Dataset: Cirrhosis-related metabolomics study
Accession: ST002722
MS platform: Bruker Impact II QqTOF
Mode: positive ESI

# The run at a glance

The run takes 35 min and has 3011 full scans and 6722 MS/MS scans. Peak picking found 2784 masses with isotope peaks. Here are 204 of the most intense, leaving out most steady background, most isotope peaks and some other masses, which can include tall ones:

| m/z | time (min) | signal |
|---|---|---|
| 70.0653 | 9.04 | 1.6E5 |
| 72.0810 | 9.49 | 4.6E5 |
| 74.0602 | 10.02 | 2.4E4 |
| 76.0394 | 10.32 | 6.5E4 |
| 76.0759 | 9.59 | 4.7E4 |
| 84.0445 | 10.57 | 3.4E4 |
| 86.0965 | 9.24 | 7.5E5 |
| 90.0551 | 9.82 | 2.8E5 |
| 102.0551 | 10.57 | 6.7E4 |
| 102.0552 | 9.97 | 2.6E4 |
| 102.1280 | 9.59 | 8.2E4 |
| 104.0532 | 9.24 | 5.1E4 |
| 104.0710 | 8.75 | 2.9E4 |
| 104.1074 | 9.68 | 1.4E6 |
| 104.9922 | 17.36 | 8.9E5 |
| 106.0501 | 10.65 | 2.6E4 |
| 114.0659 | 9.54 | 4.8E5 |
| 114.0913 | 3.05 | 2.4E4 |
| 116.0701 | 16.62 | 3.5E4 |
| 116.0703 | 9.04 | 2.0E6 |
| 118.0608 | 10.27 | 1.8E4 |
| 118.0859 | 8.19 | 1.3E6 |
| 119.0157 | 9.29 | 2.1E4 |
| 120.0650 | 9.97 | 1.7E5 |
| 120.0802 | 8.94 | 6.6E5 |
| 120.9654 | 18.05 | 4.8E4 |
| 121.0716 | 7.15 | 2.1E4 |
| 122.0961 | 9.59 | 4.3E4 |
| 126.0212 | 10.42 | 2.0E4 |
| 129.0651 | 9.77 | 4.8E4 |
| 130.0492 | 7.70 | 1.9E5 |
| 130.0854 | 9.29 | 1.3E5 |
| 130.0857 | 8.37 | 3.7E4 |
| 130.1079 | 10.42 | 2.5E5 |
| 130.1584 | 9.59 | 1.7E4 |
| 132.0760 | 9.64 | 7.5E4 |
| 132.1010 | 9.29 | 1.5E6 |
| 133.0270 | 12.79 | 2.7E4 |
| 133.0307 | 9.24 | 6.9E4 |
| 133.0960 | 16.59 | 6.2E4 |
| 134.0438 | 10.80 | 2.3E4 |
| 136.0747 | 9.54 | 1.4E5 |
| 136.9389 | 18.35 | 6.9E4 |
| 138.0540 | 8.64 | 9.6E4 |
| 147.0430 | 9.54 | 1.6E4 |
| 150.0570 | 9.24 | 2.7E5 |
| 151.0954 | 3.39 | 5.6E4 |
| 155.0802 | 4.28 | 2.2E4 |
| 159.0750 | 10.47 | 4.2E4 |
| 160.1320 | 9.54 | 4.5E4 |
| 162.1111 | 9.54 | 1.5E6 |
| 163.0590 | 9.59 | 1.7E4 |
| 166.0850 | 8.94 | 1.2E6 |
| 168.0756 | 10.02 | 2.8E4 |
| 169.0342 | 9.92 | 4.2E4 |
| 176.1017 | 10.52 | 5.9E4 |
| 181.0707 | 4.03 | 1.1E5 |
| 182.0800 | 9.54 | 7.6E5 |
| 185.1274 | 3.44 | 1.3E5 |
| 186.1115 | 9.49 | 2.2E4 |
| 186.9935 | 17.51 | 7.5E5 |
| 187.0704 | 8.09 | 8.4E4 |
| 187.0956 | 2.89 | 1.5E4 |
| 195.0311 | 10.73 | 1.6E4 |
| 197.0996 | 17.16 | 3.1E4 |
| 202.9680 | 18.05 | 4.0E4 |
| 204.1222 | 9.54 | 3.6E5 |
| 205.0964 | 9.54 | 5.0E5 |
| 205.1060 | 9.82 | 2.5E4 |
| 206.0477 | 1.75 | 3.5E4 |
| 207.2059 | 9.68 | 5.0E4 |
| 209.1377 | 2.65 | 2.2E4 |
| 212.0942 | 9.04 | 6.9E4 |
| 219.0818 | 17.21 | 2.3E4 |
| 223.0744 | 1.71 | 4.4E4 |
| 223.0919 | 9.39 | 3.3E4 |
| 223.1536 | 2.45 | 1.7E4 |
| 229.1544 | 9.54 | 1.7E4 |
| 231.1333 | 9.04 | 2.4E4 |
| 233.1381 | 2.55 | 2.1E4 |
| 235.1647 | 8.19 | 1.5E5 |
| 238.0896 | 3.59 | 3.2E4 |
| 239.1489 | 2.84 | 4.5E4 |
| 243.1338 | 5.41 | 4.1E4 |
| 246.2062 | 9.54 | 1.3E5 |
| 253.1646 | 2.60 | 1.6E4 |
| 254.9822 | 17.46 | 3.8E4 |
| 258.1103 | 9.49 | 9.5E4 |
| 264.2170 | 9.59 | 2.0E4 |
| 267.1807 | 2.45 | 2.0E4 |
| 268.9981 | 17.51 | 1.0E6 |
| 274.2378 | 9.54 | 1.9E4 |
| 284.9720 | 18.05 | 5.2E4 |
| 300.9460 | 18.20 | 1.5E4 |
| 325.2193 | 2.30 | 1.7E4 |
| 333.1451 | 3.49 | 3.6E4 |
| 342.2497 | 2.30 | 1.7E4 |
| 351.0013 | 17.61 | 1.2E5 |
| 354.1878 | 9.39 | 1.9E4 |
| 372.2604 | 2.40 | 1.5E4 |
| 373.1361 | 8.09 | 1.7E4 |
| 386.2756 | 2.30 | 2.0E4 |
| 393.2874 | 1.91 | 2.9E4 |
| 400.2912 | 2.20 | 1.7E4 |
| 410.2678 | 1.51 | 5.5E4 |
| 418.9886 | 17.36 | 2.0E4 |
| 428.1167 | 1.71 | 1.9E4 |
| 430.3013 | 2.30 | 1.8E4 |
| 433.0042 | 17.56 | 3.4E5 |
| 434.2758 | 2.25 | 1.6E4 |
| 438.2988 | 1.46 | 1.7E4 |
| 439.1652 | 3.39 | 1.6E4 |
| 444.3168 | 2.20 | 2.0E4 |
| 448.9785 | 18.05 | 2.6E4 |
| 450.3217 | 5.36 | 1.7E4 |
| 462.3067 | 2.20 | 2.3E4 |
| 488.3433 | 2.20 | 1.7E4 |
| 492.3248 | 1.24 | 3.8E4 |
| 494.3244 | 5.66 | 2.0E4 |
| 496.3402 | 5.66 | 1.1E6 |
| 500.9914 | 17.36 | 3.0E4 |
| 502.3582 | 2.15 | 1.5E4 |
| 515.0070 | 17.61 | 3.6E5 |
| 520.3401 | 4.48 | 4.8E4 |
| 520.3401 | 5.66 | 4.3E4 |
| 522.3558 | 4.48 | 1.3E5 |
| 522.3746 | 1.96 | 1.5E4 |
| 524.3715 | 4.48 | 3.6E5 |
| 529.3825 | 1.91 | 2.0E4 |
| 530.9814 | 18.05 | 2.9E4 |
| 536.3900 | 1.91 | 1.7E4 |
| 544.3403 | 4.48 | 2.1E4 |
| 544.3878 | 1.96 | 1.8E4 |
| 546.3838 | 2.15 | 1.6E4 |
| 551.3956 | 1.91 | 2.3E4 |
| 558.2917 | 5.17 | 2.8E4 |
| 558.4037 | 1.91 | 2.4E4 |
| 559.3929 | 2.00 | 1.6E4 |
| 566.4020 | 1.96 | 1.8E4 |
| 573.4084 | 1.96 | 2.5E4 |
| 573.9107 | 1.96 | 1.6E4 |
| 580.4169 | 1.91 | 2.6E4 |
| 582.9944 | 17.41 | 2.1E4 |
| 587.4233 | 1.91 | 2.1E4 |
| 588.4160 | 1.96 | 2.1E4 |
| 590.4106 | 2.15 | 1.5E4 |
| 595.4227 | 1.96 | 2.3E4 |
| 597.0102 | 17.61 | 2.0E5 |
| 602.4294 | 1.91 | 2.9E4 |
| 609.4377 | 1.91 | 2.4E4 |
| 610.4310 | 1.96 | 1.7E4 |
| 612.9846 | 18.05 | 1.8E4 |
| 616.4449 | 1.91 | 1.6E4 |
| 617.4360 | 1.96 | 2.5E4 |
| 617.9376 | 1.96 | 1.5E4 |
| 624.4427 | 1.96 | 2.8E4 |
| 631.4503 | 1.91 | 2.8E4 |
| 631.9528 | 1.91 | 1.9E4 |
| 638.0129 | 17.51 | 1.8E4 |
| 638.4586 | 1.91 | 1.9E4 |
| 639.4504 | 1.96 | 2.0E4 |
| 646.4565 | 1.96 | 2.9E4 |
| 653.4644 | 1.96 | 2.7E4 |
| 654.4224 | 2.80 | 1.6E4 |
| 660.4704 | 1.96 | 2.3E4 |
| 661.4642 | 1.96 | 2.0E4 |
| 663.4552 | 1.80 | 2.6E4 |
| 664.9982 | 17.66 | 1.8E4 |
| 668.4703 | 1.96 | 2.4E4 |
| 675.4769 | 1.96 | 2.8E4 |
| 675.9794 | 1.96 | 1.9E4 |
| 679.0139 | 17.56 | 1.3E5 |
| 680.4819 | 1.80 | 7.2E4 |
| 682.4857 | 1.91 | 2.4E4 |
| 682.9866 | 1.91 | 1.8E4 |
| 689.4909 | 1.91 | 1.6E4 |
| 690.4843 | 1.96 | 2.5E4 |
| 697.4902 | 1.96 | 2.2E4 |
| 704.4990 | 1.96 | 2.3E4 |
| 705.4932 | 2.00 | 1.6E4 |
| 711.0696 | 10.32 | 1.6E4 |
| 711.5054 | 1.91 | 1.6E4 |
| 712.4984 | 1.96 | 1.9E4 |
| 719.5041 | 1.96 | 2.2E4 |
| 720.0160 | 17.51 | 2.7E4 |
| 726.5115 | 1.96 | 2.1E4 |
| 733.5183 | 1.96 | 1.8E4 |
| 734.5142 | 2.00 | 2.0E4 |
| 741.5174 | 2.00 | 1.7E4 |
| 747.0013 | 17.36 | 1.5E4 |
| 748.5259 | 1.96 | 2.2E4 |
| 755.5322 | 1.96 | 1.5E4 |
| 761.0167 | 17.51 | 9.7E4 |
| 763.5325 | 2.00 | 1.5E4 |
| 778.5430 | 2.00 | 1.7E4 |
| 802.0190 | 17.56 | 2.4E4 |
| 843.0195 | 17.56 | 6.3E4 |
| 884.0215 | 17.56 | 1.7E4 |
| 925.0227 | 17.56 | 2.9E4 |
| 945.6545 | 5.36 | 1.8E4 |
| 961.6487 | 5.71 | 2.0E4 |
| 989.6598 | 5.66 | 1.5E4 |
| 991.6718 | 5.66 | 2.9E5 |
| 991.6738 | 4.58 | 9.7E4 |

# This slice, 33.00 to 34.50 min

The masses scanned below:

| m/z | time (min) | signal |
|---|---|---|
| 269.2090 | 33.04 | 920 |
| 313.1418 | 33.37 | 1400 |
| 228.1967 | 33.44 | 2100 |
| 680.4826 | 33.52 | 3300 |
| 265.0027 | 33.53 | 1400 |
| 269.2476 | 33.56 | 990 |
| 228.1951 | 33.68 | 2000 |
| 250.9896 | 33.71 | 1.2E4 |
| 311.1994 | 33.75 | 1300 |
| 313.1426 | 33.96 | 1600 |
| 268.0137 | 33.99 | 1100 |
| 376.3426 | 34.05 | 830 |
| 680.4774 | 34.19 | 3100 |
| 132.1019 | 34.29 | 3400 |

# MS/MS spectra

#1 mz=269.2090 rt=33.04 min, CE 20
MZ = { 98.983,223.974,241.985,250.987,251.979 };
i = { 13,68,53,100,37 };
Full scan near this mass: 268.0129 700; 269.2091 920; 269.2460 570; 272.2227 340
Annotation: Reads as inorganic or metal-containing ion.

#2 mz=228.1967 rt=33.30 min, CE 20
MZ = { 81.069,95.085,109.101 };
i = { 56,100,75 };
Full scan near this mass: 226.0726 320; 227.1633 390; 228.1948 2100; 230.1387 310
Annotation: The ion is C13H26NO2+. A better scan would help confirm this.
Annotated peaks: 81.069 C6H9+ | 95.085 C7H11+ | 109.101 C8H13+

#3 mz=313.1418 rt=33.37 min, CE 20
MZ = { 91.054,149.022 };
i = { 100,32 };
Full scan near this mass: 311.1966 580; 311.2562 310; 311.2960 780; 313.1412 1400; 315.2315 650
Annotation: Benzyl butyl phthalate, CCCCOC(=O)c1ccccc1C(=O)OCc1ccccc1 or a close isomer (C19H20O4, [M+H]+). Likely class: Benzene and substituted derivatives.
Candidates for C19H20O4 [M+H]+, with the chance of each: Benzyl butyl phthalate, CCCCOC(=O)c1ccccc1C(=O)OCc1ccccc1 0.47 | something else 0.53
Annotated peaks: 91.054 C7H7+ | 149.022 C8H5O3+

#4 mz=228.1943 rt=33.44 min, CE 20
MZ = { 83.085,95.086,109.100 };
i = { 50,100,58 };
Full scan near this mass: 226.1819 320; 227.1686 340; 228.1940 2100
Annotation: The ion is C13H26NO2+.
Annotated peaks: 83.085 C6H11+ | 95.086 C7H11+ | 109.100 C8H13+

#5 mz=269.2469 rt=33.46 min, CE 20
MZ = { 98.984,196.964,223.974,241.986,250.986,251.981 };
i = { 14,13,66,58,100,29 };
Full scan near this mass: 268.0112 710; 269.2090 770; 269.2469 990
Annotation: Reads as inorganic or metal-containing ion.

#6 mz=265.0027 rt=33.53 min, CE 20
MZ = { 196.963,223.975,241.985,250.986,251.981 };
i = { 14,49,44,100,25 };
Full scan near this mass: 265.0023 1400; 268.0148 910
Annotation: Reads as inorganic or metal-containing ion.

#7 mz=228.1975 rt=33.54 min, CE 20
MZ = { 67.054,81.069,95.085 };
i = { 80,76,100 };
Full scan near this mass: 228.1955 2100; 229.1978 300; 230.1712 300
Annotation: The ion is C13H26NO2+. A better scan would help confirm this.
Annotated peaks: 67.054 C5H7+ | 81.069 C6H9+ | 95.085 C7H11+

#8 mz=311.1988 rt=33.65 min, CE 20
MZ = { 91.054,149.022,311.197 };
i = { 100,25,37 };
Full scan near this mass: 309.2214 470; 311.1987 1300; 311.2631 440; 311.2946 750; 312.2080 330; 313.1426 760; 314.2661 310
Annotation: The ion is C21H27O2+. A better scan would help confirm this.
Annotated peaks: 91.054 C7H7+

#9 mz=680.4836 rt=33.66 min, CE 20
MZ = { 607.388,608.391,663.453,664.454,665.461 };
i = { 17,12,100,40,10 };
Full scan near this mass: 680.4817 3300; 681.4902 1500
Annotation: Ion formula probably C42H67NO4P+.
Annotated peaks: 607.388 C38H56O4P+ loss of C4H11N | 608.391 C37H55NO4P+ loss of C5H12 | 663.453 C42H64O4P+ loss of NH3

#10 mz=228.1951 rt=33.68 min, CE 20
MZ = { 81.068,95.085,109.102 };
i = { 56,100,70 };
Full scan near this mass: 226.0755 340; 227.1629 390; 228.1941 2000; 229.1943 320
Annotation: The ion is C13H26NO2+.
Annotated peaks: 81.068 C6H9+ | 95.085 C7H11+ | 109.102 C8H13+

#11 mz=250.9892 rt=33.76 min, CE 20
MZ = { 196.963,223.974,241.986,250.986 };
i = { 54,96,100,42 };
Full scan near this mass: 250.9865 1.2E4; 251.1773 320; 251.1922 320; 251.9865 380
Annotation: Reads as inorganic or metal-containing ion.

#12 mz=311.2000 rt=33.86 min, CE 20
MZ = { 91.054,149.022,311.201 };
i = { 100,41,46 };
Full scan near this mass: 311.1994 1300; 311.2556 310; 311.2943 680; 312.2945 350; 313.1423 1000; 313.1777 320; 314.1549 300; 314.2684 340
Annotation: The ion is C21H27O2+. A better scan would help confirm this.
Annotated peaks: 91.054 C7H7+ | 311.201 precursor

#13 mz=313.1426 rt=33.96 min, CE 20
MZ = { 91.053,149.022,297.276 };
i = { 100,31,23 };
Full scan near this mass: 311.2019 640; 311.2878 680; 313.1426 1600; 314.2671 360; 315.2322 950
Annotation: [M+H]+ of C19H20O4; probably Benzyl butyl phthalate, CCCCOC(=O)c1ccccc1C(=O)OCc1ccccc1 or a near isomer. Likely class: Benzene and substituted derivatives. A better scan would help confirm this.
Annotated peaks: 91.053 C7H7+ | 149.022 C8H5O3+

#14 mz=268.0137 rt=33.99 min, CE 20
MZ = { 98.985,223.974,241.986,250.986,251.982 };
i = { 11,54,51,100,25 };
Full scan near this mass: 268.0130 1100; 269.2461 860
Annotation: Reads as inorganic or metal-containing ion.

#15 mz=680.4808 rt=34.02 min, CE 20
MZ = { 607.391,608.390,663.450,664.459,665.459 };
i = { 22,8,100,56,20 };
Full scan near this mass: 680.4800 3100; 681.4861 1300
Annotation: [M+NH4]+ of C42H63O4P; best candidate, uncertain: Tris(2,4-di-tert-butylphenyl)phosphate, CC(C)(C)c1ccc(OP(=O)(Oc2ccc(C(C)(C)C)cc2C(C)(C)C)Oc2ccc(C(C)(C)C)cc2C(C)(C)C)c(C(C)(C)C)c1.
Candidates for C42H63O4P [M+NH4]+, with the chance of each: Tris(2,4-di-tert-butylphenyl)phosphate, CC(C)(C)c1ccc(OP(=O)(Oc2ccc(C(C)(C)C)cc2C(C)(C)C)Oc2ccc(C(C)(C)C)cc2C(C)(C)C)c(C(C)(C)C)c1 0.51 | something else 0.49
Annotated peaks: 607.391 C38H56O4P+ loss of C4H11N | 608.390 C37H55NO4P+ loss of C5H12 | 663.450 C42H64O4P+ loss of NH3

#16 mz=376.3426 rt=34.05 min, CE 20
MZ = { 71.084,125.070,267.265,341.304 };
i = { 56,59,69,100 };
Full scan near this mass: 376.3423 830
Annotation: Tentatively the lipid MG 18:0 (C21H42O4, [M+NH4]+).
Annotated peaks: 71.084 C5H11+ | 267.265 C18H35O+ | 341.304 C21H41O3+ loss of H2O + NH3

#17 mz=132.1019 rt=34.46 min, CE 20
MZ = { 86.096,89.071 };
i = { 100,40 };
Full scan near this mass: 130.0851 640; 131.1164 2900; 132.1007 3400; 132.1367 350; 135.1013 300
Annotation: Likely formula C6H13NO2 ([M+H]+, ion C6H14NO2+). Likely class: Carboxylic acids and derivatives.
Candidates for C6H13NO2 [M+H]+, with the chance of each: Leucine, CC(C)CC(N)C(=O)O 0.14 | Isoleucine, CCC(C)C(N)C(=O)O 0.08 | something else 0.78
Annotated peaks: 86.096 C5H12N+ loss of CH2O2

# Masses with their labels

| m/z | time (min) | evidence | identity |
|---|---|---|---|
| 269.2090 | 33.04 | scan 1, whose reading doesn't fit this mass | unassigned |
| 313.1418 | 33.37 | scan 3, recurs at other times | Benzyl butyl phthalate or an isomer, C19H20O4 [M+H]+, usually a lab contaminant (perhaps background, or a peak's tail) |
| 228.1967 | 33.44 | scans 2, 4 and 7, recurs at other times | probably C13H26NO2+ (perhaps background, or a peak's tail) |
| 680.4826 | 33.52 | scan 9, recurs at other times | tentatively C42H67NO4P+ (perhaps background, or a peak's tail) |
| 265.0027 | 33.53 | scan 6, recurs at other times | probably an inorganic or metal-containing ion (perhaps background, or a peak's tail) |
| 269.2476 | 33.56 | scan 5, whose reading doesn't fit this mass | unassigned |
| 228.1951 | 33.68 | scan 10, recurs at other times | C13H26NO2+ (perhaps background, or a peak's tail) |
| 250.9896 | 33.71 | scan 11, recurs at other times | probably an inorganic or metal-containing ion (perhaps background, or a peak's tail) |
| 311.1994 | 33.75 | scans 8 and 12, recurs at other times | probably C21H27O2+ (perhaps background, or a peak's tail) |
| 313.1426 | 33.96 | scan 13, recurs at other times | likely Benzyl butyl phthalate or an isomer, C19H20O4 [M+H]+, usually a lab contaminant (perhaps background, or a peak's tail) |
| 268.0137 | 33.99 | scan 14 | probably an inorganic or metal-containing ion |
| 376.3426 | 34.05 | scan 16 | tentatively MG 18:0, C21H42O4 [M+NH4]+ |
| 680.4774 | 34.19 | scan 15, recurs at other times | tentatively Tris(2,4-di-tert-butylphenyl)phosphate, C42H63O4P [M+NH4]+, usually a lab contaminant (perhaps background, or a peak's tail) |
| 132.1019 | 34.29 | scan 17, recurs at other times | probably C6H13NO2 [M+H]+ (perhaps background, or a peak's tail) |